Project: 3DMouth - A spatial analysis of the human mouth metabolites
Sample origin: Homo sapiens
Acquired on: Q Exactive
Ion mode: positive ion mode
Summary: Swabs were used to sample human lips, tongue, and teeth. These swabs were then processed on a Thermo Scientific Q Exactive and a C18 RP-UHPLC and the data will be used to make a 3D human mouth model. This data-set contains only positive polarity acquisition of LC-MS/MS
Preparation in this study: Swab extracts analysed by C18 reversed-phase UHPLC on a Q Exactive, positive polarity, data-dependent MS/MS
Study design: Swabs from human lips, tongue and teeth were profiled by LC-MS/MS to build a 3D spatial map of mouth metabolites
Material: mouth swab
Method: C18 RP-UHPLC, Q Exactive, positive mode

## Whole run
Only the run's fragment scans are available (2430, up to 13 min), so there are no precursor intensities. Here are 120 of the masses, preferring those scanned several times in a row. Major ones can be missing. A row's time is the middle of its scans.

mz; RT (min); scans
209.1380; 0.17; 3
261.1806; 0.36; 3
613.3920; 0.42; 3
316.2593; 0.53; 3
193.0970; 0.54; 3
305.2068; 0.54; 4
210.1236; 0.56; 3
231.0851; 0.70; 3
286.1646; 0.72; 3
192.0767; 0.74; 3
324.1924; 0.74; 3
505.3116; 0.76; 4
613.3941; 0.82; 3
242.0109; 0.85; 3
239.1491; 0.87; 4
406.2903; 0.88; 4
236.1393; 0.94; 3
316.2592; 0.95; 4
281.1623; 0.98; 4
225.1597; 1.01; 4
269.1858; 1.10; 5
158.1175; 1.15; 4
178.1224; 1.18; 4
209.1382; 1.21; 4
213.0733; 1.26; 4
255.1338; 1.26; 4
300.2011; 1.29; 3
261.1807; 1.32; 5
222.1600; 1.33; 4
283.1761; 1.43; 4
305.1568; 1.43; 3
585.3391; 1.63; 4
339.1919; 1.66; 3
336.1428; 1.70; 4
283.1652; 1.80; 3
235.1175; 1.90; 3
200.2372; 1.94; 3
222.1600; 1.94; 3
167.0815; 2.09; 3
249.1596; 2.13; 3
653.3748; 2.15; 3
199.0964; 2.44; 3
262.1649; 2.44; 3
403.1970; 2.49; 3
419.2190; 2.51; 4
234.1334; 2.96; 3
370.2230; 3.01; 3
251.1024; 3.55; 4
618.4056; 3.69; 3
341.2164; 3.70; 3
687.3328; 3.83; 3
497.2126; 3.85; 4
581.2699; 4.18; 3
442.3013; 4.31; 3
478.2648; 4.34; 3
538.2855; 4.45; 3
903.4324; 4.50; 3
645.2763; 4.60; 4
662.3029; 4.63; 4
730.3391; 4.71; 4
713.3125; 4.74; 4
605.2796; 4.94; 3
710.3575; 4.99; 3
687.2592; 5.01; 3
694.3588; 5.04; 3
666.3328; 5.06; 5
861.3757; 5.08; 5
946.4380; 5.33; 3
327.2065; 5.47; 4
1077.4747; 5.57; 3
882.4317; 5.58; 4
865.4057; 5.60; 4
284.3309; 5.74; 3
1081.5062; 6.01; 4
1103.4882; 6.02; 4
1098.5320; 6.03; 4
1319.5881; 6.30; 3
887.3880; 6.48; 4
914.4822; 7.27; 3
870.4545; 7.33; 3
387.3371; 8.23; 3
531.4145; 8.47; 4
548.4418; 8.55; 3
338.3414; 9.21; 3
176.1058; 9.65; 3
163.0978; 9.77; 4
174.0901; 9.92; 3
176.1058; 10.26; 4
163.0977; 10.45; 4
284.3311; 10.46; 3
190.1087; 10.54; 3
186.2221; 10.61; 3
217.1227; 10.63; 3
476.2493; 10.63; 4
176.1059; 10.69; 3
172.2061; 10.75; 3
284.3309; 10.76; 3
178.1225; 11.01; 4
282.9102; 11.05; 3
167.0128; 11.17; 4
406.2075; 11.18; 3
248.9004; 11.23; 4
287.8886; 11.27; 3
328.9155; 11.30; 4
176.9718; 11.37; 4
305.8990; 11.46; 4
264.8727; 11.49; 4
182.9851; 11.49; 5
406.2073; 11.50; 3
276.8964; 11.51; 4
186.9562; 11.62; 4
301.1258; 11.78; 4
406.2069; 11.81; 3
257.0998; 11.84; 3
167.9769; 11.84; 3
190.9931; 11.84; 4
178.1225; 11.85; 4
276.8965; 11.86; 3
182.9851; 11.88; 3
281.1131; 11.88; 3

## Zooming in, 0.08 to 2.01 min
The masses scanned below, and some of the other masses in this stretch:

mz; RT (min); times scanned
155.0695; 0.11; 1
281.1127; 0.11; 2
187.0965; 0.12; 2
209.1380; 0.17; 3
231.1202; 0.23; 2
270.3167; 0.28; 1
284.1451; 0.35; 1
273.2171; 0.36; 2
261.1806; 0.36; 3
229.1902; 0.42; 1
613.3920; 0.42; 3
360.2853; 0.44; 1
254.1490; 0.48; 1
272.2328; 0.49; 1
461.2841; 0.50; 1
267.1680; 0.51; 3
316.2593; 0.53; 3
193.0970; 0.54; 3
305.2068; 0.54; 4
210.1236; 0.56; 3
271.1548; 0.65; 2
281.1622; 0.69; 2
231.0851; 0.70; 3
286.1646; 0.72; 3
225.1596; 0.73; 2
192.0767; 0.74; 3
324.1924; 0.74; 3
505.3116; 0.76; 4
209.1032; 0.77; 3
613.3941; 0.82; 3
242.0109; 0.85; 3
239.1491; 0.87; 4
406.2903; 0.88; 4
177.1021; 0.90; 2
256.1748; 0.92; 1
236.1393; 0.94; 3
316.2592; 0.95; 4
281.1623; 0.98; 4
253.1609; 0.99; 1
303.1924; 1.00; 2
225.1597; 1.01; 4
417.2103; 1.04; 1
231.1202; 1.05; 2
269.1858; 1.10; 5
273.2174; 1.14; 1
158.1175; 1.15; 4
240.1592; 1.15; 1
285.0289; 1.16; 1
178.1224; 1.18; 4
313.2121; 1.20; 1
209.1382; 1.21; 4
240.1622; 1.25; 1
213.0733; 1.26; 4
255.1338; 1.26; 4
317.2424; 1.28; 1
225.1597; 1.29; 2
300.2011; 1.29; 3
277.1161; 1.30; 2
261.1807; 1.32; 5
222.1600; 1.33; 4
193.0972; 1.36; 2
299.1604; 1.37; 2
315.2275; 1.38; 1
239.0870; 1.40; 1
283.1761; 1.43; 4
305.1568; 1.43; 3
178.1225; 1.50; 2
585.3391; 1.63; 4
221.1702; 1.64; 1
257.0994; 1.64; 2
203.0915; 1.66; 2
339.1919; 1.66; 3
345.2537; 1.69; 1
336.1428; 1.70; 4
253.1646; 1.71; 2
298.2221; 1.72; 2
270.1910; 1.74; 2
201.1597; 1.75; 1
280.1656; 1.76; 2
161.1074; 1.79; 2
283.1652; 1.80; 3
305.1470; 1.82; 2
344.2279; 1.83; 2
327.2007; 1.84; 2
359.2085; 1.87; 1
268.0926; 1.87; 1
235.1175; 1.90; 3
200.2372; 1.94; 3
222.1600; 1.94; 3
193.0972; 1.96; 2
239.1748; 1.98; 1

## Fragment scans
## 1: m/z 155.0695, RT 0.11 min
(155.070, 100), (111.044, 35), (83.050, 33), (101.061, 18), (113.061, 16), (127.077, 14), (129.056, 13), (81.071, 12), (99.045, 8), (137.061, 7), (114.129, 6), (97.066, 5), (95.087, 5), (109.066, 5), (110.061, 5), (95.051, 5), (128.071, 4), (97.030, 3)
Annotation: Composition C8H11O3+; not identified further. Possibly formed in the source.
Fragment ions: 137.061 C8H9O2+ (H2O lost); 129.056 C6H9O3+ (C2H2 lost); 127.077 C7H11O2+ (CO lost); 113.061 C6H9O2+ (C2H2O lost); 111.044 C6H7O2+ (C2H4O lost); 109.066 C7H9O+ (CH2O2 lost); 101.061 C5H9O2+ (C3H2O lost); 99.045 C5H7O2+ (C3H4O lost); 97.066 C6H9O+ (C2H2O2 lost); 97.030 C5H5O2+ (C3H6O lost); 95.051 C6H7O+ (C2H4O2 lost); 83.050 C5H7O+ (C3H4O2 lost); 81.071 C6H9+ (C2H2O3 lost)

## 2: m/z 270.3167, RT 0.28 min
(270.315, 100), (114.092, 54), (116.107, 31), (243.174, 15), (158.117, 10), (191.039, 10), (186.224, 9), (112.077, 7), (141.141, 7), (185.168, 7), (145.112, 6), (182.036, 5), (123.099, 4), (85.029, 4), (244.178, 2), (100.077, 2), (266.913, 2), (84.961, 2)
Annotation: Ion formula probably C18H40N+. A better scan would help confirm this. Much of the strong signal is not assigned to this ion.

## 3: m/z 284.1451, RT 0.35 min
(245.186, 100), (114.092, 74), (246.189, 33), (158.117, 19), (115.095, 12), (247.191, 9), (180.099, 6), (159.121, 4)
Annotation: Ion formula probably C12H23NNaO5+. Another ion of the same compound would help confirm this.

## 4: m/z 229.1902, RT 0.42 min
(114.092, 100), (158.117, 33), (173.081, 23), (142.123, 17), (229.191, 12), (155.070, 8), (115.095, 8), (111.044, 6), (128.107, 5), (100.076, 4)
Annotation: C12H25N2O2+; most likely C12H24N2O2 as [M+H]+. No structure assigned.
Fragment ions: 229.191 precursor; 158.117 C8H16NO2+ (C4H9N lost); 142.123 C8H16NO+ (C4H9NO lost); 128.107 C7H14NO+; 114.092 C6H12NO+; 111.044 C6H7O2+; 100.076 C5H10NO+

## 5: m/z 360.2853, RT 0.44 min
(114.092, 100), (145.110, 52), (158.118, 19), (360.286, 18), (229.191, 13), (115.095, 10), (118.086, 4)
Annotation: Ion formula probably C18H38N3O4+.
Fragment ions: 360.286 precursor; 229.191 C12H25N2O2+; 158.118 C8H16NO2+; 118.086 C5H12NO2+; 114.092 C6H12NO+

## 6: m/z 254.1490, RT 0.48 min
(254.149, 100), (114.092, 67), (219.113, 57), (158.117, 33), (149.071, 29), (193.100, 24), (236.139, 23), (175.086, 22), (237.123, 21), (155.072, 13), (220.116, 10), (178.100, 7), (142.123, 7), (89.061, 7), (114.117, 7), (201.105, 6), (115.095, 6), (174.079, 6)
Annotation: Ion formula probably C12H20N3O3+. Another ion of the same compound would help confirm this.
Fragment ions: 254.149 precursor; 237.123 C12H17N2O3+ (NH3 lost); 236.139 C12H18N3O2+ (H2O lost); 219.113 C12H15N2O2+ (H2O + NH3 lost); 193.100 C10H13N2O2+ (C2H7NO lost); 175.086 C10H11N2O+; 158.117 C8H16NO2+ (C4H4N2O lost); 149.071 C8H9N2O+; 142.123 C8H16NO+; 114.092 C6H12NO+

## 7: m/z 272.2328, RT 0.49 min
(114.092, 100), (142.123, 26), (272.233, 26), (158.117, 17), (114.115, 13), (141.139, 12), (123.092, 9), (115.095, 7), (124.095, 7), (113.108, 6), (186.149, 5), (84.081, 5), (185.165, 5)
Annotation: Small ions: 141.139 C8H17N2+, 113.108 C6H13N2+. Ranked ion formulas (unconfirmed): C14H30N3O2+, score 0.49.

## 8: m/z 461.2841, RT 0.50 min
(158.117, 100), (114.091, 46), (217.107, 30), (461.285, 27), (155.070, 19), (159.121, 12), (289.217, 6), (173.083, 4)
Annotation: Ranked ion formulas (unconfirmed): C26H41N2O3S+, score 0.14.

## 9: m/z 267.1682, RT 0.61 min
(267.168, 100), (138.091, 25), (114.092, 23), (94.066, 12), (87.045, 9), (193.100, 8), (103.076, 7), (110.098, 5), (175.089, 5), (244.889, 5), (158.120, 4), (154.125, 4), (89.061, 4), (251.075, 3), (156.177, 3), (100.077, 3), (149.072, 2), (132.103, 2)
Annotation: Ion formula probably C12H24N2NaO3+.
Fragment ions: 267.168 precursor; 158.120 C8H16NO2+; 156.177 C10H22N+; 154.125 C9H16NO+; 138.091 C8H12NO+; 132.103 C6H14NO2+; 114.092 C6H12NO+; 110.098 C7H12N+; 103.076 C5H11O2+; 100.077 C5H10NO+; 94.066 C6H8N+; 87.045 C4H7O2+

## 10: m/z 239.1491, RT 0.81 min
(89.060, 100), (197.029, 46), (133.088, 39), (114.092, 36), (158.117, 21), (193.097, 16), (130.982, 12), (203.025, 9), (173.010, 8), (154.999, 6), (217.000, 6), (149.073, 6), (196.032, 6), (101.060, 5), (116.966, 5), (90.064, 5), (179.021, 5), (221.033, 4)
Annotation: C10H23O6+; most likely C10H22O6 as [M+H]+. No structure assigned.
Structure candidates for C10H22O6 [M+H]+, most likely first: pentaethylene glycol, OCCOCCOCCOCCOCCO: 0.32; something else: 0.68
Fragment ions: 133.088 C6H13O3+; 101.060 C5H9O2+; 89.060 C4H9O2+

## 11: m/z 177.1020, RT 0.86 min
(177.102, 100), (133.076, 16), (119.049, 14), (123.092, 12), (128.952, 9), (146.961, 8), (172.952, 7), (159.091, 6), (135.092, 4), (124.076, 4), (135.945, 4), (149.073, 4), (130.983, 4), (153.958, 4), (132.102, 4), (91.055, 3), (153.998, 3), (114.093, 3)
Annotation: C10H13N2O+; most likely C10H12N2O as [M+H]+. No structure assigned.
Structure candidates for C10H12N2O [M+H]+, most likely first: N-(3-amino-4-methylphenyl)prop-2-enamide, C=CC(=O)Nc1ccc(C)c(N)c1: 0.17; something else: 0.83
Fragment ions: 177.102 precursor; 159.091 C10H11N2+ (H2O lost); 149.073 C8H9N2O+ (C2H4 lost); 135.092 C8H11N2+ (C2H2O lost); 133.076 C8H9N2+ (C2H4O lost); 124.076 C7H10NO+ (C3H3N lost); 123.092 C7H11N2+ (C3H2O lost); 119.049 C8H7O+ (C2H6N2 lost); 91.055 C7H7+ (C3H6N2O lost)

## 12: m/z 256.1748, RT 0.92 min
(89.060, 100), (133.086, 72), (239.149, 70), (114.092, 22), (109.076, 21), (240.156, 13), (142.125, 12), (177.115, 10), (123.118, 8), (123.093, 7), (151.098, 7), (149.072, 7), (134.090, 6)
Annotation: Elutes with scan 10, and the two masses fit one molecule, C10H22O6, as [M+H]+ there and [M+NH4]+ here. The ion is then C10H26NO6+.
Fragment ions: 239.149 C10H23O6+ (NH3 lost); 177.115 C8H17O4+; 151.098 C6H15O4+; 133.086 C6H13O3+; 123.118 C9H15+; 89.060 C4H9O2+

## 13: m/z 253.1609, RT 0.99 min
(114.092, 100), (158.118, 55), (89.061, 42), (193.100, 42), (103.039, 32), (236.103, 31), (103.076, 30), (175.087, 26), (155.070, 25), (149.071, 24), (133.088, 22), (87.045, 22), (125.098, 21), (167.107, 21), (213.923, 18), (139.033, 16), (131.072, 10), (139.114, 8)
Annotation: Small ions: 139.114 C9H15O+, 89.061 C4H9O2+.

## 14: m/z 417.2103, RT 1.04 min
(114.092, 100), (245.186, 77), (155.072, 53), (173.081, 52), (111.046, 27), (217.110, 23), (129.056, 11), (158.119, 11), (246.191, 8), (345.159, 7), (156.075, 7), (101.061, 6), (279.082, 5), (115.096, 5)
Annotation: Ion formula probably C20H33O9+. A better scan would help confirm this. Much of the strong signal is not assigned to this ion.

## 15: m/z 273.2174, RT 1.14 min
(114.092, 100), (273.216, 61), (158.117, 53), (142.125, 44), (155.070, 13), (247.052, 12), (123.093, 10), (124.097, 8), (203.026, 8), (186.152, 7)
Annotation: Ranked ion formulas (unconfirmed): C14H29N2O3+, score 0.52. The first would be C14H28N2O3 as [M+H]+. Under C14H29N2O3+: assigned product ions: 186.152 C10H20NO2+, 158.117 C8H16NO2+, 142.125 C8H16NO+, 123.093 C7H11N2+, 114.092 C6H12NO+.

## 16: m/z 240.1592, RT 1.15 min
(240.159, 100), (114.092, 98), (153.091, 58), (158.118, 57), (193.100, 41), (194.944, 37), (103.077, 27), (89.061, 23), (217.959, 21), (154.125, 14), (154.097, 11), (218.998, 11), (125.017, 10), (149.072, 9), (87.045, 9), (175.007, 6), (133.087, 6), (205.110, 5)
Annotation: Ranked ion formulas (unconfirmed): C13H22NO3+, score 0.57. Under C13H22NO3+: assigned product ions: 158.118 C8H16NO2+, 154.125 C9H16NO+, 153.091 C9H13O2+, 114.092 C6H12NO+, 103.077 C5H11O2+, 87.045 C4H7O2+.

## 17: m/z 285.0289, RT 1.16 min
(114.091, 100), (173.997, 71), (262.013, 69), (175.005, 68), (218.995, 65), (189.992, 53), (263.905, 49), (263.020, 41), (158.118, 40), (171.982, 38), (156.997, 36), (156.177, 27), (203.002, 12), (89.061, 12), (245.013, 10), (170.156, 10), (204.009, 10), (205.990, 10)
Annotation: Likely iron adduct ion: FeC10H15NO5+.

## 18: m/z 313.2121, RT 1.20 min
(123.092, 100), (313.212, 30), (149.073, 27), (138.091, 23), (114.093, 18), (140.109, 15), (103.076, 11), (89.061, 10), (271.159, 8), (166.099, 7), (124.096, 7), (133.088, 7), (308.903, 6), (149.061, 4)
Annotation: Small ions: 89.061 C4H9O2+. Ranked ion formulas (unconfirmed): C16H29N2O4+, score 0.41.

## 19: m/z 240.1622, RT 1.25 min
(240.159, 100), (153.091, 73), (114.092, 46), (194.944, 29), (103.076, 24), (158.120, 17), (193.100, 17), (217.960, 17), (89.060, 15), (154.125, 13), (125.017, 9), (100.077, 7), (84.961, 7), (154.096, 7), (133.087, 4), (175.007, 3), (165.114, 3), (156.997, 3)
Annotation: Small ions: 158.120 C8H16NO2+, 154.125 C9H16NO+, 89.060 C4H9O2+.

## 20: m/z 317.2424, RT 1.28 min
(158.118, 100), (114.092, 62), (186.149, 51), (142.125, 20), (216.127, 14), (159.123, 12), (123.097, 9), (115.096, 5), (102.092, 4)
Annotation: Ranked ion formulas (unconfirmed): C16H33N2O4+, score 0.52. The first would be C16H32N2O4 as [M+H]+. Under C16H33N2O4+: assigned product ions: 186.149 C10H20NO2+, 158.118 C8H16NO2+, 142.125 C8H16NO+, 114.092 C6H12NO+, 102.092 C5H12NO+.

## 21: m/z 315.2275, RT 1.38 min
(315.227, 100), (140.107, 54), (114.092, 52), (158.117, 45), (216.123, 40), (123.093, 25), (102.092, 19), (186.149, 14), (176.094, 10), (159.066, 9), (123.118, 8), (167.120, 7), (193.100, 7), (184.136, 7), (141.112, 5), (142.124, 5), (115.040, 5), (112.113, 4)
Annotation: The ion at 158.117 would be the monomer if this is a proton-bound dimer. Ranked ion formulas (unconfirmed): C16H31N2O4+, score 0.52. The first would be C16H30N2O4 as [M+H]+. Under C16H31N2O4+: fragments: 216.123 C10H18NO4+, 186.149 C10H20NO2+, 184.136 C10H18NO2+, 176.094 C7H14NO4+, 167.120 C9H15N2O+, 159.066 C7H11O4+, 158.117 C8H16NO2+, 142.124 C8H16NO+, 140.107 C8H14NO+, 123.118 C9H15+, 123.093 C7H11N2+, 115.040 C5H7O3+, 114.092 C6H12NO+, 112.113 C7H14N+, 102.092 C5H12NO+.

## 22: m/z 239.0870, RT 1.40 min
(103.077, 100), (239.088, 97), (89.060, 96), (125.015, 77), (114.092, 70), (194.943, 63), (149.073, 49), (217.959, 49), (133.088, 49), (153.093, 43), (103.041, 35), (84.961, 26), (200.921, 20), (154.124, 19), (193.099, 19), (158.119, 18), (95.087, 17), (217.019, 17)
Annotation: Ion formula probably C10H16NaO5+. Another ion of the same compound would help confirm this.

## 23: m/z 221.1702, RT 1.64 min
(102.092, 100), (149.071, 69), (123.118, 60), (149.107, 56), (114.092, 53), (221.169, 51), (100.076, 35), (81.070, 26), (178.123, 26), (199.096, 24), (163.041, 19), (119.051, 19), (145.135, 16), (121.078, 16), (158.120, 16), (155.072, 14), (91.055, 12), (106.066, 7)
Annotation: Unassigned.

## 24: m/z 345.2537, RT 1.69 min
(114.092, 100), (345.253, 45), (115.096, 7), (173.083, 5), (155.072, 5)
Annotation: Ion formula probably C21H33N2O2+.
Fragment ions: 345.253 precursor; 114.092 C6H12NO+

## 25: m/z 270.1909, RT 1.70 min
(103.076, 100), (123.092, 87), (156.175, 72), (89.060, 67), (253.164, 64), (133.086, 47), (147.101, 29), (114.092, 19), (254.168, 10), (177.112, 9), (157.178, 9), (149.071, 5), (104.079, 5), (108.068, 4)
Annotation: Composition C11H28NO6+; not identified further. Likely class: Organooxygen compounds.
Fragment ions: 253.164 C11H25O6+ (NH3 lost); 177.112 C8H17O4+; 156.175 C10H22N+; 147.101 C7H15O3+; 133.086 C6H13O3+; 103.076 C5H11O2+; 89.060 C4H9O2+

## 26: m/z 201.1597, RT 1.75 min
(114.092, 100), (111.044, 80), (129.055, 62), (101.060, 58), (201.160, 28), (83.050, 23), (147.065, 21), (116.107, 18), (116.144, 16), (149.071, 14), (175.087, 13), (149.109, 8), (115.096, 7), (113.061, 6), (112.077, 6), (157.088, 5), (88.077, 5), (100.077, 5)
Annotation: C10H21N2O2+; most likely C10H20N2O2 as [M+H]+. No structure assigned.
Fragment ions: 201.160 precursor; 149.109 C9H13N2+; 116.144 C7H18N+ (C3H3NO2 lost); 116.107 C6H14NO+ (C4H7NO lost); 114.092 C6H12NO+ (C4H9NO lost); 113.061 C6H9O2+ (C4H12N2 lost); 112.077 C6H10NO+ (C4H11NO lost); 101.060 C5H9O2+; 100.077 C5H10NO+; 88.077 C4H10NO+; 83.050 C5H7O+

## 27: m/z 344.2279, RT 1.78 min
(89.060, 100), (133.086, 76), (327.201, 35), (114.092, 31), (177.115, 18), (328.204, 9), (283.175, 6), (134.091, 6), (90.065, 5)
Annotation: Composition C14H34NO8+; not identified further. Likely class: Organooxygen compounds.
Fragment ions: 327.201 C14H31O8+ (NH3 lost); 283.175 C12H27O7+ (C2H7NO lost); 133.086 C6H13O3+; 89.060 C4H9O2+

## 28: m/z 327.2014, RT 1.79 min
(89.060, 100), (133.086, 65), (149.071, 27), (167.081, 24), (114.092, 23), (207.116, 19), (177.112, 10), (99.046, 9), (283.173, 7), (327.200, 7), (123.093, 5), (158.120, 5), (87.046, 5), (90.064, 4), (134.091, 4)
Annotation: [M+H]+ of C14H30O8, probably heptaethylene glycol, OCCOCCOCCOCCOCCOCCOCCO. Likely class: Organooxygen compounds. A better scan would help confirm this.
Structure candidates for C14H30O8 [M+H]+, most likely first: heptaethylene glycol, OCCOCCOCCOCCOCCOCCOCCO: 0.78; something else: 0.22
Fragment ions: 327.200 precursor; 177.112 C8H17O4+ (piece *CCOCCOCCOCCO); 133.086 C6H13O3+ (piece *CCOCCOCCO); 99.046 C5H7O2+; 89.060 C4H9O2+ (piece *CCOCCO); 87.046 C4H7O2+

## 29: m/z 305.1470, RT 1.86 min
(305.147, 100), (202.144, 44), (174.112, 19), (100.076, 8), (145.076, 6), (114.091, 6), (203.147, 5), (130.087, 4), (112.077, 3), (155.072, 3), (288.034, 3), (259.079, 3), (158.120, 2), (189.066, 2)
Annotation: C14H22N2NaO4+; most likely C14H22N2O4 as [M+Na]+. No structure assigned. Likely class: Benzene and substituted derivatives. Another ion of the same compound would help confirm this.
Fragment ions: 305.147 precursor; 202.144 C10H20NO3+; 189.066 C8H10N2NaO2+; 174.112 C8H16NO3+; 158.120 C8H16NO2+; 130.087 C6H12NO2+; 114.091 C6H12NO+; 112.077 C6H10NO+; 100.076 C5H10NO+

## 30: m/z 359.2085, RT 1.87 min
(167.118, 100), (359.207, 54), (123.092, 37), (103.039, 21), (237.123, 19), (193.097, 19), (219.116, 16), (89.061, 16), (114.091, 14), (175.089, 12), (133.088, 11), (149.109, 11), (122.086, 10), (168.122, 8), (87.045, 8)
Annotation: Small ions: 89.061 C4H9O2+, 87.045 C4H7O2+.

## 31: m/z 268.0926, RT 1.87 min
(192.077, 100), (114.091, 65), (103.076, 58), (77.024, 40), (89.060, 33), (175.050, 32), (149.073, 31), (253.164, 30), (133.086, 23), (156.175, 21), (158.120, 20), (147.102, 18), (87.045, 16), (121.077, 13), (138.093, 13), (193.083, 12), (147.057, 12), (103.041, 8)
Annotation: C11H14N3O5+; most likely C11H13N3O5 as [M+H]+. No structure assigned. Likely class: Benzene and substituted derivatives.
Fragment ions: 192.077 C9H10N3O2+ (C2H4O3 lost); 175.050 C9H7N2O2+ (C2H7NO3 lost); 149.073 C8H9N2O+; 147.057 C8H7N2O+; 138.093 C8H12NO+; 121.077 C7H9N2+; 103.076 C5H11O2+; 103.041 C4H7O3+; 89.060 C4H9O2+; 87.045 C4H7O2+; 77.024 C2H5O3+

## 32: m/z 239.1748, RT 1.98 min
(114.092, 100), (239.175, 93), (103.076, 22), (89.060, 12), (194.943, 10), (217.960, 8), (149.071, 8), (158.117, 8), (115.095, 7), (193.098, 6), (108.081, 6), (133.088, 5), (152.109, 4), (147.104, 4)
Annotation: Small ions: 89.060 C4H9O2+. Ranked ion formulas (unconfirmed): C13H23N2O2+, score 0.29.

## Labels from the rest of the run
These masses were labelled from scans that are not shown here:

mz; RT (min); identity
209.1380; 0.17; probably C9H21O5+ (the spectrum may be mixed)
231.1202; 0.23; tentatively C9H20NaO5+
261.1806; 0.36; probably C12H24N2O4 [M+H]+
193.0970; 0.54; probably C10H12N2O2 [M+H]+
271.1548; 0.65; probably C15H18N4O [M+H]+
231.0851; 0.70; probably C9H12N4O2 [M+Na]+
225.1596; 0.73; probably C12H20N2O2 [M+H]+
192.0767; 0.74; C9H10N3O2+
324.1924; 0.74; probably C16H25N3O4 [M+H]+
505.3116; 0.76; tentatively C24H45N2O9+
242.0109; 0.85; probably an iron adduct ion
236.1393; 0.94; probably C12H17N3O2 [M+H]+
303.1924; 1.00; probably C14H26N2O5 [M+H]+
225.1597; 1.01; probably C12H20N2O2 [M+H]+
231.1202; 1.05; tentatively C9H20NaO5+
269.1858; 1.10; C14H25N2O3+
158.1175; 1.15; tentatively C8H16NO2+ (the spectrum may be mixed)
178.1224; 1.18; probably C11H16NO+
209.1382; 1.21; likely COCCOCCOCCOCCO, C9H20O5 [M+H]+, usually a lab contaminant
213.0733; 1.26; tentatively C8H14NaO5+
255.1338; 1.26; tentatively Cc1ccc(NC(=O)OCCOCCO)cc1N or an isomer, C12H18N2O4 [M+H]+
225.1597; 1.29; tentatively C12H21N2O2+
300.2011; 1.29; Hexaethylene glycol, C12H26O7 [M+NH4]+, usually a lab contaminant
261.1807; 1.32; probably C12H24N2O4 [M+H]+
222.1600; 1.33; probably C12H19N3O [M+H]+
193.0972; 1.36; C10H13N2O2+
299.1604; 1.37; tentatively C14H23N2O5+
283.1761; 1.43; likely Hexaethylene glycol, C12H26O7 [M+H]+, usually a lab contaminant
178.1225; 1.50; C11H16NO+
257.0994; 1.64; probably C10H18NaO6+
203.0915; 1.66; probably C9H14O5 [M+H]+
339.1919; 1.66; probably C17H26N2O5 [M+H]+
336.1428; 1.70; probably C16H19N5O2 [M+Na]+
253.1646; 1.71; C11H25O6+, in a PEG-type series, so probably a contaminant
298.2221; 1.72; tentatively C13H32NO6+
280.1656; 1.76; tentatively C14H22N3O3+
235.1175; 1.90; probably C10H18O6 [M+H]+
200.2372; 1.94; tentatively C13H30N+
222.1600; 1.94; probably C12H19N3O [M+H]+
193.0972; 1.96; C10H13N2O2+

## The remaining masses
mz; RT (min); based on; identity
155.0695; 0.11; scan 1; C8H11O3+
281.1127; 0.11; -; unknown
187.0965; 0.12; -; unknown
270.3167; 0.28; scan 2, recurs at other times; tentatively C18H40N+ (the spectrum may be mixed) (perhaps background, or a peak's tail)
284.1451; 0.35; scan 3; tentatively C12H23NNaO5+
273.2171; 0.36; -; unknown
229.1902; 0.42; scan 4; probably C12H24N2O2 [M+H]+
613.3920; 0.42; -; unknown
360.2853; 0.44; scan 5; tentatively C18H38N3O4+
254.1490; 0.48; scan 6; tentatively C12H20N3O3+
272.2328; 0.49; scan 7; unknown
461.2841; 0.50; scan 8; unknown
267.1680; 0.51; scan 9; tentatively C12H24N2NaO3+
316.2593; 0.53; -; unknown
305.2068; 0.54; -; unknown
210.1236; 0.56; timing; probably [M+NH4]+ of the molecule that gives 193.0970 (C10H12N2O2)
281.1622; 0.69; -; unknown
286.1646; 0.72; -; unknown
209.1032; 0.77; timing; probably [M+H]+ of the molecule that gives 231.0851 (C9H12N4O2)
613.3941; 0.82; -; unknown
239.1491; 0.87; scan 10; probably C10H22O6 [M+H]+
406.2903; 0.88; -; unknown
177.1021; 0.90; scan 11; probably C10H12N2O [M+H]+
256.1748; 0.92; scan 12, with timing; probably [M+NH4]+ of the molecule that gives 239.1491 (C10H22O6)
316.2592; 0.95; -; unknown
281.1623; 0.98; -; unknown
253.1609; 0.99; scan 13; unknown
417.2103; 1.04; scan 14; tentatively C20H33O9+ (the spectrum may be mixed)
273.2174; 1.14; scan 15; unknown
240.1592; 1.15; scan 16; unknown
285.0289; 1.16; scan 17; probably an iron adduct ion
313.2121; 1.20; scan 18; unknown
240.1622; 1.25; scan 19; unknown
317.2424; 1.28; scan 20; unknown
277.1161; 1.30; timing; probably [M+Na]+ of the molecule that gives 255.1338 (tentatively Cc1ccc(NC(=O)OCCOCCO)cc1N or an isomer)
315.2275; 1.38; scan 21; unknown
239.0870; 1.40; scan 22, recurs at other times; tentatively C10H16NaO5+ (perhaps background, or a peak's tail)
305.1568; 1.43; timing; probably [M+Na]+ of the molecule that gives 283.1761 (likely Hexaethylene glycol), usually a lab contaminant
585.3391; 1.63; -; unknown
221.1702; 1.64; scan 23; unknown
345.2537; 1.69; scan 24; tentatively C21H33N2O2+
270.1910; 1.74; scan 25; C11H28NO6+, in a PEG-type series, so probably a contaminant
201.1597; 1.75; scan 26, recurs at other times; probably C10H20N2O2 [M+H]+ (perhaps background, or a peak's tail)
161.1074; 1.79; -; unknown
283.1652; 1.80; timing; probably [M+H]+ of the molecule that gives 305.1470 (C14H22N2O4)
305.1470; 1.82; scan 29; probably C14H22N2O4 [M+Na]+
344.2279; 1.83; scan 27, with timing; probably [M+NH4]+ of the molecule that gives 327.2007 (likely heptaethylene glycol), usually a lab contaminant
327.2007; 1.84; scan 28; likely heptaethylene glycol, C14H30O8 [M+H]+, usually a lab contaminant
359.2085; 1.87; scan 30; unknown
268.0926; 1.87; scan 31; probably C11H13N3O5 [M+H]+
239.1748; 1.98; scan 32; unknown

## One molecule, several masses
- At 0.54 min, 2 masses probably come from one molecule, C10H12N2O2: 193.0970 [M+H]+ and 210.1236 [M+NH4]+.
- At 0.70 min, 2 masses probably come from one molecule, C9H12N4O2: 231.0851 [M+Na]+ and 209.1032 [M+H]+.
- At 0.87 min, 2 masses probably come from one molecule, C10H22O6: 239.1491 [M+H]+ and 256.1748 [M+NH4]+.
- At 1.26 min, 2 masses probably come from one molecule, tentatively Cc1ccc(NC(=O)OCCOCCO)cc1N or an isomer (C12H18N2O4): 255.1338 [M+H]+ and 277.1161 [M+Na]+.
- At 1.43 min, 2 masses probably come from one molecule, likely Hexaethylene glycol (C12H26O7), usually a lab contaminant: 283.1761 [M+H]+ and 305.1568 [M+Na]+.
- At 1.82 min, 2 masses probably come from one molecule, C14H22N2O4: 305.1470 [M+Na]+ and 283.1652 [M+H]+.
- At 1.84 min, 2 masses probably come from one molecule, likely heptaethylene glycol (C14H30O8), usually a lab contaminant: 327.2007 [M+H]+ and 344.2279 [M+NH4]+.